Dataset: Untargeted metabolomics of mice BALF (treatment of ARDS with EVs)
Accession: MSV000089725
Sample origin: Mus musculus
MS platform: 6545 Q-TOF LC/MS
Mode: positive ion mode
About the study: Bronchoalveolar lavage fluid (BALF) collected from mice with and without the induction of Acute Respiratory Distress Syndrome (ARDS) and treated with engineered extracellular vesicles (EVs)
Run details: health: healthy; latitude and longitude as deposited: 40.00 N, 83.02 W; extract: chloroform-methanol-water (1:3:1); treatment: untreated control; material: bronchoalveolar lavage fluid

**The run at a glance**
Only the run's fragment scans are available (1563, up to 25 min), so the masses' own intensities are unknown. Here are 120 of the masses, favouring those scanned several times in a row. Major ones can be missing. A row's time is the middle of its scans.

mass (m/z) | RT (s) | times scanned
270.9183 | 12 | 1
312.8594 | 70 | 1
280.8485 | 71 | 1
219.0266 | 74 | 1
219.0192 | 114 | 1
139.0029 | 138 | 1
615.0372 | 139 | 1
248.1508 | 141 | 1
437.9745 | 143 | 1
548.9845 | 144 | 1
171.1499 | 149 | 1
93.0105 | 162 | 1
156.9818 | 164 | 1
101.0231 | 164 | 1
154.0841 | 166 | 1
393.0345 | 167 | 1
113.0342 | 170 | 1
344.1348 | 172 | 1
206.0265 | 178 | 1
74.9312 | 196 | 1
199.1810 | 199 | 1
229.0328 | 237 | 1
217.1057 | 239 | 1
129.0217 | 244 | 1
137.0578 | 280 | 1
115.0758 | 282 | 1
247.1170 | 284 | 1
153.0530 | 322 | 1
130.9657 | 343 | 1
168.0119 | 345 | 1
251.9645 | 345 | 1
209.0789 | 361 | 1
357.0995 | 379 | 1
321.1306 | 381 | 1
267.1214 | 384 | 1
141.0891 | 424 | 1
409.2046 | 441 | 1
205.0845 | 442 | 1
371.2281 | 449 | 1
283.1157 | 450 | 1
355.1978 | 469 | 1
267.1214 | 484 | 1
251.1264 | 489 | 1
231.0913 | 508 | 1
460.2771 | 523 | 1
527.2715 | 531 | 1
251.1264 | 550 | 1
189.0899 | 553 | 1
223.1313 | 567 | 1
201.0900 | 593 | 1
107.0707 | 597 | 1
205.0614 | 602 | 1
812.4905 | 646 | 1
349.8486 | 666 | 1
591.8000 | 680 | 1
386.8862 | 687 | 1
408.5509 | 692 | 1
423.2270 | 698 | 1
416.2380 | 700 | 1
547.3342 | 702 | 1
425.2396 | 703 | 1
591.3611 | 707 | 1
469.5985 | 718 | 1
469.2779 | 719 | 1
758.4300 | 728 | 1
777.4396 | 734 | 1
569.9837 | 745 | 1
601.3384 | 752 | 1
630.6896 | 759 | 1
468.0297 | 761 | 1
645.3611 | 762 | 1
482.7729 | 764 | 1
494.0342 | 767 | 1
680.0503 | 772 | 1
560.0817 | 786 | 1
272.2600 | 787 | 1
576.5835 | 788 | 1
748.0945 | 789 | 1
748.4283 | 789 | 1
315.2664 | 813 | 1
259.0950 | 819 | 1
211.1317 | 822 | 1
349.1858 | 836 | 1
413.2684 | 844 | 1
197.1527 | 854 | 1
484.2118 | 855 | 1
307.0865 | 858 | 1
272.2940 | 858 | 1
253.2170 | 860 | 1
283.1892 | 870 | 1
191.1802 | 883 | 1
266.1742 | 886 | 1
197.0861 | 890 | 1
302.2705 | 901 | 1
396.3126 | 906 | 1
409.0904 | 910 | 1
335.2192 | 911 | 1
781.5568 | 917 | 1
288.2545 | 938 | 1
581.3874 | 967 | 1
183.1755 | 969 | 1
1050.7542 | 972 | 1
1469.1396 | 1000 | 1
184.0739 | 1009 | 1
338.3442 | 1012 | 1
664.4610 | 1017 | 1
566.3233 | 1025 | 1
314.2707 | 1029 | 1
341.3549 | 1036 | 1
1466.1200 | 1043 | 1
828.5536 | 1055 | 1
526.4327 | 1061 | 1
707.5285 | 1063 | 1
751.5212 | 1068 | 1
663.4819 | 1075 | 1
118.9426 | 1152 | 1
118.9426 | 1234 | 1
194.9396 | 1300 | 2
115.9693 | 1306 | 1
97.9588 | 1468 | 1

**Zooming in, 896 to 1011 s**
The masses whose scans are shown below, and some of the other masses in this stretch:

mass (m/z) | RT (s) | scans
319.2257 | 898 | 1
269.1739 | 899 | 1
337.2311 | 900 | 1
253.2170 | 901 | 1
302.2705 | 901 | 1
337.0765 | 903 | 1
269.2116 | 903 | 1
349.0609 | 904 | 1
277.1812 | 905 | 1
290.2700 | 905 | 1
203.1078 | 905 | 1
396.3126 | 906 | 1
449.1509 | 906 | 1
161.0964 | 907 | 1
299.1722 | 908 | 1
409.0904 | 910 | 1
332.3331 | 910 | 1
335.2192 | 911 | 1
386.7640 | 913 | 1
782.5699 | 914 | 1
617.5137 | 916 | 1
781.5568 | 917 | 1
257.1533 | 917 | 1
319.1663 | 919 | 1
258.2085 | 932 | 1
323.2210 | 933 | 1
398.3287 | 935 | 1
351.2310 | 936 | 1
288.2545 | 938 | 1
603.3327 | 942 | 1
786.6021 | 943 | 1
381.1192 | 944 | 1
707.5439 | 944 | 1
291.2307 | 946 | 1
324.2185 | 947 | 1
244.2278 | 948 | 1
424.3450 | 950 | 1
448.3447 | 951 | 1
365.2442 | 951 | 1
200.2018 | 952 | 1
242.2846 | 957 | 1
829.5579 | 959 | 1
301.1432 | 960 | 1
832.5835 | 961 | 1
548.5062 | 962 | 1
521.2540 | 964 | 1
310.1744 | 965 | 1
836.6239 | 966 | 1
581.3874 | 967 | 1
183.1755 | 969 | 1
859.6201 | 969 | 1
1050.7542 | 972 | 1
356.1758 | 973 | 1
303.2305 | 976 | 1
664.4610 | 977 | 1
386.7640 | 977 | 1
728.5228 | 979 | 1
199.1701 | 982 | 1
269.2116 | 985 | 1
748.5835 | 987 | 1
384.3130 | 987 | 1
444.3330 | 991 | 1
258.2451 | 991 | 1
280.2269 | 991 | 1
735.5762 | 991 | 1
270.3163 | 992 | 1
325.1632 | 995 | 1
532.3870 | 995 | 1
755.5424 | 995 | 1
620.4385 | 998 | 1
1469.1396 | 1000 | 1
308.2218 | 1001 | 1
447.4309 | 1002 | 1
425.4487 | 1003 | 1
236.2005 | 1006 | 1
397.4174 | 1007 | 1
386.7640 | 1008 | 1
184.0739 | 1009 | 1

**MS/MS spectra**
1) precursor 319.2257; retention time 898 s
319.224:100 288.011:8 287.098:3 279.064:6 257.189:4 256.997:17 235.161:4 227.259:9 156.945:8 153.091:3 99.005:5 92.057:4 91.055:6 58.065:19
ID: Unassigned.

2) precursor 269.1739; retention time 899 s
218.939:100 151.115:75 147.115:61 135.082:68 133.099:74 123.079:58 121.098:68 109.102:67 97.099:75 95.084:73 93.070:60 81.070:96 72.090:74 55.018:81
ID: Unassigned.

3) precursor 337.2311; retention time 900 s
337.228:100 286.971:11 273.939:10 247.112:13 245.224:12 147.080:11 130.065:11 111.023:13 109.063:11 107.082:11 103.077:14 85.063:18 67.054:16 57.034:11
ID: No annotation.

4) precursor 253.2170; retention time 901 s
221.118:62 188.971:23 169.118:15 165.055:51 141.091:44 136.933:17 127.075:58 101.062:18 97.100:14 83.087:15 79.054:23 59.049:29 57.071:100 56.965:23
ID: Best ion formula, uncertain: C16H29O2+. Confidence 0.82.
Assigned peaks: 57.071 C4H9+; 59.049 C3H7O+; 79.054 C6H7+; 97.100 C7H13+; 127.075 C7H11O2+; 141.091 C8H13O2+

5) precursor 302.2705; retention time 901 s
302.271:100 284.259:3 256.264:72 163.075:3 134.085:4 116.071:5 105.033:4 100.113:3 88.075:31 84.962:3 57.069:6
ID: Likely formula C17H35NO3 ([M+H]+, ion C17H36NO3+). Confidence 0.97. Class: Carboxylic acids and derivatives.
Assigned peaks: 88.075 C4H10NO+; 100.113 C6H14N+; 116.071 C5H10NO2+; 256.264 C16H34NO+; 284.259 C17H34NO2+; 302.271 C17H36NO3+ (precursor)

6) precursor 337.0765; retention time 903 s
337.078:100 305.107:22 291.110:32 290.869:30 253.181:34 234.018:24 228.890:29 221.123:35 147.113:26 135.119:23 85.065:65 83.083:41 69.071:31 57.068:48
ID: Unassigned.

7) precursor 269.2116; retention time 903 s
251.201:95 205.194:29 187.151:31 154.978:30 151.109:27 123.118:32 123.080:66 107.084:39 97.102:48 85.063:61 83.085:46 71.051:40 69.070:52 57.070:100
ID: The ion is C16H29O3+.

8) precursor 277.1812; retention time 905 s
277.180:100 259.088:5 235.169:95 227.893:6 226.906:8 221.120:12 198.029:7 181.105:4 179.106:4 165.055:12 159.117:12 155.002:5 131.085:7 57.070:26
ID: Likely formula C17H24O3 ([M+H]+, ion C17H25O3+). Confidence 0.77.
Assigned peaks: 57.070 C4H9+; 159.117 C12H15+; 165.055 C9H9O3+; 179.106 C11H15O2+; 235.169 C15H23O2+; 277.180 C17H25O3+ (precursor)

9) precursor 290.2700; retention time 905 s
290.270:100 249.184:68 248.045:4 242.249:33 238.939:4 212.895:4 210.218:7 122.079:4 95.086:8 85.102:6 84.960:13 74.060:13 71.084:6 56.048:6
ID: Best ion formula, uncertain: C16H36NO3+.

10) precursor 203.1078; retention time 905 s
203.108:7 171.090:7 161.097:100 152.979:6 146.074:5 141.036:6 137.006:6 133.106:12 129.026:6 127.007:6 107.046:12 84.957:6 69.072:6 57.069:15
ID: Likely formula C13H14O2 ([M+H]+, ion C13H15O2+). Confidence 0.82.
Assigned peaks: 161.097 C11H13O+; 203.108 C13H15O2+ (precursor)
Candidates for C13H14O2 [M+H]+, with the chance of each: 28% octadecanoyl-[ACP], C=C(C)C1Cc2cc(C(C)=O)ccc2O1; 7% CC(=O)c1ccc2c(c1)C=CC(C)(C)O2; 65% other

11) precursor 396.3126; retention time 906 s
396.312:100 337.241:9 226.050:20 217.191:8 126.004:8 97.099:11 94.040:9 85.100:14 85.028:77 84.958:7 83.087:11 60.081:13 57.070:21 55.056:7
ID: The ion is C23H42NO4+. Confidence 0.94. Class: Fatty Acyls.
Assigned peaks: 57.070 C4H9+; 60.081 C3H10N+; 85.028 C4H5O2+; 85.100 C6H13+; 396.312 C23H42NO4+ (precursor)

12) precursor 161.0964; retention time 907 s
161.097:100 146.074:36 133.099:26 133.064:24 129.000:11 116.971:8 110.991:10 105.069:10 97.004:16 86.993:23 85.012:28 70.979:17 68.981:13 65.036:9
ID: Best ion formula, uncertain: C11H13O+.

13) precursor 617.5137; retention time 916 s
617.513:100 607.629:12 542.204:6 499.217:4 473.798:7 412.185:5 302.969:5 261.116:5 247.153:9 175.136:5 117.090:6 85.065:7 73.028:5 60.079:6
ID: No annotation.

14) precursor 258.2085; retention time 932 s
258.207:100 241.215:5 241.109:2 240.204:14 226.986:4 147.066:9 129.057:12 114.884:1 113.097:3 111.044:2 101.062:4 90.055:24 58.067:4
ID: No annotation.

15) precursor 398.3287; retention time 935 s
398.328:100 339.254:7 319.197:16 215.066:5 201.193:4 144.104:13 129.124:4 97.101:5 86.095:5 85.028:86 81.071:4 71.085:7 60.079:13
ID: The ion is C23H44NO4+. Confidence 1.00. Class: Fatty Acyls.
Assigned peaks: 71.085 C5H11+; 81.071 C6H9+; 85.028 C4H5O2+; 97.101 C7H13+; 339.254 C20H35O4+; 398.328 C23H44NO4+ (precursor)

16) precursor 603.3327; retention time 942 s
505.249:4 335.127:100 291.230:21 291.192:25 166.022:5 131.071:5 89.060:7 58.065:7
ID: Not annotated.

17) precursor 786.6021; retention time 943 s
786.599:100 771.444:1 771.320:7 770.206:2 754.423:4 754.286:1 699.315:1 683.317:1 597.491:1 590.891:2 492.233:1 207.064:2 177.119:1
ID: Best ion formula, uncertain: C44H85NO8P+. This scan alone may not settle the call.

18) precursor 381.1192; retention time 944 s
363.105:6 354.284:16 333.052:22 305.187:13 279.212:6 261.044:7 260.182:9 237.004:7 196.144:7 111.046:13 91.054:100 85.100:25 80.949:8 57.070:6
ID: Candidate ion formulas, none certain: C16H21ClF3N2O3+, score 1.00. If right, neutral C16H20ClF3N2O3, [M+H]+. If C16H21ClF3N2O3+: assigned product ions: 261.044 C10H11ClFN2O3+, 237.004 C8H5ClF3N2O+, 111.046 C3H8FO3+, 91.054 C7H7+, 57.070 C4H9+.

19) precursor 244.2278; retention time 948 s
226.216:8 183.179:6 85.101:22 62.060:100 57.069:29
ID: Level 3: NAE 12:0 | C14H29NO2 | [M+H]+.
Assigned peaks: 62.060 C2H8NO+; 85.101 C6H13+

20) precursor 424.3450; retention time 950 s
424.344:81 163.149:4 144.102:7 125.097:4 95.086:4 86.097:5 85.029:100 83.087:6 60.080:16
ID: The ion is C25H46NO4+. Confidence 1.00. Class: Fatty Acyls.
Assigned peaks: 60.080 C3H10N+; 83.087 C6H11+; 85.029 C4H5O2+; 86.097 C5H12N+; 95.086 C7H11+; 125.097 C8H13O+; 144.102 C7H14NO2+; 163.149 C12H19+; 424.344 C25H46NO4+ (precursor)

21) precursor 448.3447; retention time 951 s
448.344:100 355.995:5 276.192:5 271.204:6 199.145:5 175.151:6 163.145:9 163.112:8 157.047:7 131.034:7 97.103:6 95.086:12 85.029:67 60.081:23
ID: The ion is C27H46NO4+. Confidence 0.99.
Assigned peaks: 60.081 C3H10N+; 85.029 C4H5O2+; 95.086 C7H11+; 131.034 C5H7O4+; 163.112 C11H15O+; 448.344 C27H46NO4+ (precursor)

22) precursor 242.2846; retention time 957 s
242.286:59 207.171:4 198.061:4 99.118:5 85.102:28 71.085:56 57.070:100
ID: The ion is C16H36N+. Confidence 1.00. Class: Organonitrogen compounds.
Assigned peaks: 57.070 C4H9+; 85.102 C6H13+; 99.118 C7H15+; 242.286 C16H36N+ (precursor)

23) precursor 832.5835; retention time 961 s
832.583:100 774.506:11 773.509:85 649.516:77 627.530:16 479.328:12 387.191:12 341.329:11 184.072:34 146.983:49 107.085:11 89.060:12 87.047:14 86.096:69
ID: Likely the lipid PC 38:4 (C46H84NO8P, [M+Na]+). Confidence 0.75.
Assigned peaks: 86.096 C5H12N+; 107.085 C8H11+; 146.983 C2H5NaO4P+; 387.191 C17H33NaO6P+; 773.509 C43H75NaO8P+; 774.506 C42H74NNaO8P+; 832.583 C46H84NNaO8P+ (precursor)

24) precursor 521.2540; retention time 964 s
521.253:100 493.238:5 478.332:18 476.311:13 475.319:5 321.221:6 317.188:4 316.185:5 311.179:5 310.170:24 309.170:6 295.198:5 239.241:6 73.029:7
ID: Best ion formula, uncertain: C29H38NaO7+. This ion alone may not settle the call.

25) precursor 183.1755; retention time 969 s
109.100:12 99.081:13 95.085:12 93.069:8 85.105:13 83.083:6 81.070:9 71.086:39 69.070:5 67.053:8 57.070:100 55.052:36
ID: Likely Dodecanoic acid, CCCCCCCCCCCC(=O)O or a close isomer (C12H24O2, [M+H-H2O]+). Confidence 0.71. Class: Fatty Acyls.
Assigned peaks: 57.070 C4H9+; 69.070 C5H9+; 71.086 C5H11+; 81.070 C6H9+; 93.069 C7H9+; 95.085 C7H11+; 99.081 C6H11O+

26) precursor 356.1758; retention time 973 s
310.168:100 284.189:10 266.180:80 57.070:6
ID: Losses from the precursor: CH2O2 to 310.168.

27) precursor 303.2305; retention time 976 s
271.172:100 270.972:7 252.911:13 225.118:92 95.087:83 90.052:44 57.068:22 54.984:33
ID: The ion is C18H32NaO2+. This ion alone may not settle the call. Some main peaks are unassigned, so the spectrum may be mixed.

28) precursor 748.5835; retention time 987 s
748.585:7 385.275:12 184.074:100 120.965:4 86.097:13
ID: Lipid: PC 33:0 (C41H82NO8P, [M+H]+).
Assigned peaks: 86.097 C5H12N+; 184.074 C5H15NO4P+; 385.275 C25H37O3+; 748.585 C41H83NO8P+ (precursor)

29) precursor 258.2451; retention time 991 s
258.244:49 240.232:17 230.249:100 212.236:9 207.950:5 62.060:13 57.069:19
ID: Likely formula C15H31NO2 ([M+H]+, ion C15H32NO2+). Confidence 0.90.
Assigned peaks: 57.069 C4H9+; 62.060 C2H8NO+; 230.249 C14H32NO+; 240.232 C15H30NO+; 258.244 C15H32NO2+ (precursor)
Candidates for C15H31NO2 [M+H]+, with the chance of each: 20% CCCCCCCCCCCCN(C=O)CCO (in silico); 80% other

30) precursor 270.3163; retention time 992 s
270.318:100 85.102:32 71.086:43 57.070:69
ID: The ion is C18H40N+. Confidence 1.00. Class: Organonitrogen compounds.
Assigned peaks: 57.070 C4H9+; 71.086 C5H11+; 85.102 C6H13+; 270.318 C18H40N+ (precursor)

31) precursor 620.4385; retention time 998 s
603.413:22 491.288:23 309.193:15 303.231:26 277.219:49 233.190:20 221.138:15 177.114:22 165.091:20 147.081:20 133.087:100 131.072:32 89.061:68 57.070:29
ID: Likely formula C32H58O10 ([M+NH4]+, ion C32H62NO10+). Confidence 0.94.
Assigned peaks: 57.070 C4H9+; 89.061 C4H9O2+; 133.087 C6H13O3+; 147.081 C10H11O+; 165.091 C10H13O2+; 177.114 C8H17O4+; 221.138 C10H21O5+; 233.190 C16H25O+; 303.231 C20H31O2+; 309.193 C17H27NO4+•; 491.288 C24H43O10+; 603.413 C32H59O10+
Candidates for C32H58O10 [M+NH4]+, with the chance of each: 48% Igepal CA, CC(C)(C)CC(C)(C)c1ccc(OCCOCCOCCOCCOCCOCCOCCOCCOCCO)cc1; 10% CCCCCCCCc1ccc(OCCOCCOCCOCCOCCOCCOCCOCCOCCO)cc1; 42% other

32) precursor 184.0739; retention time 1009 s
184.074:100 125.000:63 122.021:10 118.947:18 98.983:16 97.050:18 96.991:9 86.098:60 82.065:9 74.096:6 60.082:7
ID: The ion is C5H15NO4P+.

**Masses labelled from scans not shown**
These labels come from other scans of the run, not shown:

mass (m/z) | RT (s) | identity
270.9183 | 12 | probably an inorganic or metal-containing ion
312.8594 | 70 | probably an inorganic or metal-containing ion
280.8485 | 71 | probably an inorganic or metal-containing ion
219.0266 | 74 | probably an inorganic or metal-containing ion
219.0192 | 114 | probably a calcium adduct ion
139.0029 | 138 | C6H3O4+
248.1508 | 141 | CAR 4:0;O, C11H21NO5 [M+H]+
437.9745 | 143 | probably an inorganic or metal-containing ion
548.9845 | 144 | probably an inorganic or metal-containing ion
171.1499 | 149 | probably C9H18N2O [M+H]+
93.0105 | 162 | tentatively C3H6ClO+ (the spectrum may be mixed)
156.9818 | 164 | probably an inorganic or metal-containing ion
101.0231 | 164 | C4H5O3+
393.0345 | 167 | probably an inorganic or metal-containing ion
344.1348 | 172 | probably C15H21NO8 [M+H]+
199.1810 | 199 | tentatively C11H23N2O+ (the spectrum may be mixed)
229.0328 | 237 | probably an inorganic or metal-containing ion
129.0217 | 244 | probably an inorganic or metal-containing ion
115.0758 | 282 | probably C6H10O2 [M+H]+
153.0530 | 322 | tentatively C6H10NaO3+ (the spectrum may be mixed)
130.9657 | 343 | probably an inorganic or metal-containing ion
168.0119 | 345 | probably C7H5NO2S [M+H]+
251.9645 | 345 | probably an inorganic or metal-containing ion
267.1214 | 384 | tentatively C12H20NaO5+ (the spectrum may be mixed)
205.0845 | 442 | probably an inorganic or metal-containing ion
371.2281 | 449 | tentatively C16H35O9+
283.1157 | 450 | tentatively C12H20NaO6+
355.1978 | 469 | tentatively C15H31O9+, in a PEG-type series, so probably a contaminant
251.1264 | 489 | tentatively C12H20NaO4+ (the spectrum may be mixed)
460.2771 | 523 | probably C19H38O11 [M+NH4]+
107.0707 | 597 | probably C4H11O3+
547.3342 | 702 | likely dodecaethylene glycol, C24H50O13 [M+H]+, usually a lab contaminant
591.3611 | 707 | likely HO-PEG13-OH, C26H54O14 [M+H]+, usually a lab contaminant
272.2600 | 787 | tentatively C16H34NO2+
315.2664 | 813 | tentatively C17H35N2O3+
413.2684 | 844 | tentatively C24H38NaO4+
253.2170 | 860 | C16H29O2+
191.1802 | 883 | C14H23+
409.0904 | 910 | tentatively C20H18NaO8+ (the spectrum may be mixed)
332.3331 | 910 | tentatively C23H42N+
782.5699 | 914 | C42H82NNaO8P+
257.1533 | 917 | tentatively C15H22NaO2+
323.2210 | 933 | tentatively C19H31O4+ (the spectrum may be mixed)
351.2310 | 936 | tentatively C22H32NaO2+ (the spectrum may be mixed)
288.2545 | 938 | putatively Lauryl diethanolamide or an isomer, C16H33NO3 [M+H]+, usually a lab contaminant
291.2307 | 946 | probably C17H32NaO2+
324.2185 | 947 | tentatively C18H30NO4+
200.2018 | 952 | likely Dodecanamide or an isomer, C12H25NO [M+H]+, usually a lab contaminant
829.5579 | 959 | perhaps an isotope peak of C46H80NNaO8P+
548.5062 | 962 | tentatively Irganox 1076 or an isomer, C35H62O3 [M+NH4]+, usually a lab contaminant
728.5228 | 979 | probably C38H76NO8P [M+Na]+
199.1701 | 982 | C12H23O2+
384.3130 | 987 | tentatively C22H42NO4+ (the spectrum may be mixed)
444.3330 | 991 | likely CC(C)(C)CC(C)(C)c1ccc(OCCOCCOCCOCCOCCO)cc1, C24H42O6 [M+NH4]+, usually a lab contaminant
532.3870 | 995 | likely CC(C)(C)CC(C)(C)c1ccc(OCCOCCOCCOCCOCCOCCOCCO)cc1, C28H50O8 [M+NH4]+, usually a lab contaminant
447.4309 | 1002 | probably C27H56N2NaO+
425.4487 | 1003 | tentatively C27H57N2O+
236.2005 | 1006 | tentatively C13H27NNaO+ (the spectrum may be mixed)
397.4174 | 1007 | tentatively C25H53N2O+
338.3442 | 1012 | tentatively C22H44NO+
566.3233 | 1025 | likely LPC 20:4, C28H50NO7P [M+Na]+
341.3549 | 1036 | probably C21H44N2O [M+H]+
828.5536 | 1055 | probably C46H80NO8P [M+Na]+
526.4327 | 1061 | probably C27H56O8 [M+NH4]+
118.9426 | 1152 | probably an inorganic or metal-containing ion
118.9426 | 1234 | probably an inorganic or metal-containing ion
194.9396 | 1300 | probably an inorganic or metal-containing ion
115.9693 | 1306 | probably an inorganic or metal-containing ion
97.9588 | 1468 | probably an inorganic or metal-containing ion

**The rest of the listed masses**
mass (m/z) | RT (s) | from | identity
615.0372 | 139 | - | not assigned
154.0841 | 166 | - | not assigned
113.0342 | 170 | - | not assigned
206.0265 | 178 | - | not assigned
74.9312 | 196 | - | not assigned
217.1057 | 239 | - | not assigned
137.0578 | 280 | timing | probably [M+Na]+ of the molecule that gives 115.0758 (C6H10O2)
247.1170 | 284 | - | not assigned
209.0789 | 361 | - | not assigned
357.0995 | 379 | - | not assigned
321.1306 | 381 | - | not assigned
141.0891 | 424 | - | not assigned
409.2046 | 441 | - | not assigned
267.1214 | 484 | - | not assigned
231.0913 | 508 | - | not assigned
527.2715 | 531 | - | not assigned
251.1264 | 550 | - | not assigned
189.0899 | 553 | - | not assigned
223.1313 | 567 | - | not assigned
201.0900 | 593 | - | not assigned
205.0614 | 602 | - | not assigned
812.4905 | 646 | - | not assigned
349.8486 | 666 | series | probably an ethoxylated polymer, in a series with steps of C2H4O
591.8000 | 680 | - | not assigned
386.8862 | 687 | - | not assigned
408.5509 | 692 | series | probably an ethoxylated polymer, in a series with steps of C2H4O
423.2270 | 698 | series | probably an ethoxylated polymer, in a series with steps of C2H4O
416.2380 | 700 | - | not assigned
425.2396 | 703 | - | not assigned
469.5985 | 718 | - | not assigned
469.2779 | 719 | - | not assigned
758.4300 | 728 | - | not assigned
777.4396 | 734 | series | probably an ethoxylated polymer, in a series with steps of C2H4O
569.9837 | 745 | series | probably an ethoxylated polymer, in a series with steps of C2H4O
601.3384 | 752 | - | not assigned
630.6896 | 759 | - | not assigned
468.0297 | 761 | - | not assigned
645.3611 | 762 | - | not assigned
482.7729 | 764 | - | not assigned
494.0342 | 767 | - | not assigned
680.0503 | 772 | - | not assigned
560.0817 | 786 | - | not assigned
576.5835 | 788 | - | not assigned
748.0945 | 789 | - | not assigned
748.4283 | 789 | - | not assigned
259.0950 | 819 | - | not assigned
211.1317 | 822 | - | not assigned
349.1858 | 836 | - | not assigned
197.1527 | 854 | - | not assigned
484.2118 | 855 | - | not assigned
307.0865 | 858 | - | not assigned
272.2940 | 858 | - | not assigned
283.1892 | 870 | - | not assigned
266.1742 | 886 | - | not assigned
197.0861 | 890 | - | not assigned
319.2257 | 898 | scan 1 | not assigned
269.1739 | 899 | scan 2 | not assigned
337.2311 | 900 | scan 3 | not assigned
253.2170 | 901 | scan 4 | tentatively C16H29O2+
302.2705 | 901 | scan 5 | probably C17H35NO3 [M+H]+
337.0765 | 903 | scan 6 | not assigned
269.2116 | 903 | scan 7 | probably C16H29O3+
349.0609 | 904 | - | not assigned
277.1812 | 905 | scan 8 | probably C17H24O3 [M+H]+
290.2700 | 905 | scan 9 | tentatively C16H36NO3+
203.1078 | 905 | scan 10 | probably C13H14O2 [M+H]+
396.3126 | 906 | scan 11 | C23H42NO4+
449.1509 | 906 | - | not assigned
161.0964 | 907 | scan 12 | tentatively C11H13O+
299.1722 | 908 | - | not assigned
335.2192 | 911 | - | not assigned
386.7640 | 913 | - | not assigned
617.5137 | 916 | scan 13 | not assigned
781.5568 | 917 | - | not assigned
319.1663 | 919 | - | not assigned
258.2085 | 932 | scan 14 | not assigned
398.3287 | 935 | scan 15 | C23H44NO4+
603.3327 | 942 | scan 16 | not assigned
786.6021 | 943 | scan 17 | tentatively C44H85NO8P+
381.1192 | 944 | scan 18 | not assigned
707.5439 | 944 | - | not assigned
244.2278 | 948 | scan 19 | NAE 12:0, C14H29NO2 [M+H]+
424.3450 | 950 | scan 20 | C25H46NO4+
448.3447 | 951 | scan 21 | C27H46NO4+
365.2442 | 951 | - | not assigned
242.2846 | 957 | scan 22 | C16H36N+
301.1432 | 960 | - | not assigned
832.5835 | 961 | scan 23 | likely PC 38:4, C46H84NO8P [M+Na]+
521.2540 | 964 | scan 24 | tentatively C29H38NaO7+
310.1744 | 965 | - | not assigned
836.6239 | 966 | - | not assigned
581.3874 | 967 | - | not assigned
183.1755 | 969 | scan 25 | likely Dodecanoic acid or an isomer, C12H24O2 [M+H-H2O]+
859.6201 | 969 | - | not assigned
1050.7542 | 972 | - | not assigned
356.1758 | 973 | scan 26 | not assigned
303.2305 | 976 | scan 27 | probably C18H32NaO2+ (the spectrum may be mixed)
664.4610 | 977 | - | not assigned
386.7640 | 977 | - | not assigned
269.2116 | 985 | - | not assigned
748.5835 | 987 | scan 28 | PC 33:0, C41H82NO8P [M+H]+
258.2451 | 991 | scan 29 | probably C15H31NO2 [M+H]+
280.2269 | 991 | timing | probably [M+Na]+ of the molecule that gives 258.2451 (C15H31NO2)
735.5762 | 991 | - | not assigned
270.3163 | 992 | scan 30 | C18H40N+
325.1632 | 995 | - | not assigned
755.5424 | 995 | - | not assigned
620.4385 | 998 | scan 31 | probably C32H58O10 [M+NH4]+
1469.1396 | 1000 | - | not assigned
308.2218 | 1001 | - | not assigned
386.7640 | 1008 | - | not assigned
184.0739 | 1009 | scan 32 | probably C5H15NO4P+
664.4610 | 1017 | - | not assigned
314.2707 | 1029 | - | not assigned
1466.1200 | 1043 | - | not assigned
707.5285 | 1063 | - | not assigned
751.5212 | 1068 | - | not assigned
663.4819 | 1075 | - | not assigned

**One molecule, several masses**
- At 282 s, 2 masses probably come from one molecule, C6H10O2: 115.0758 [M+H]+ and 137.0578 [M+Na]+.
- At 991 s, 2 masses probably come from one molecule, C15H31NO2: 258.2451 [M+H]+ and 280.2269 [M+Na]+.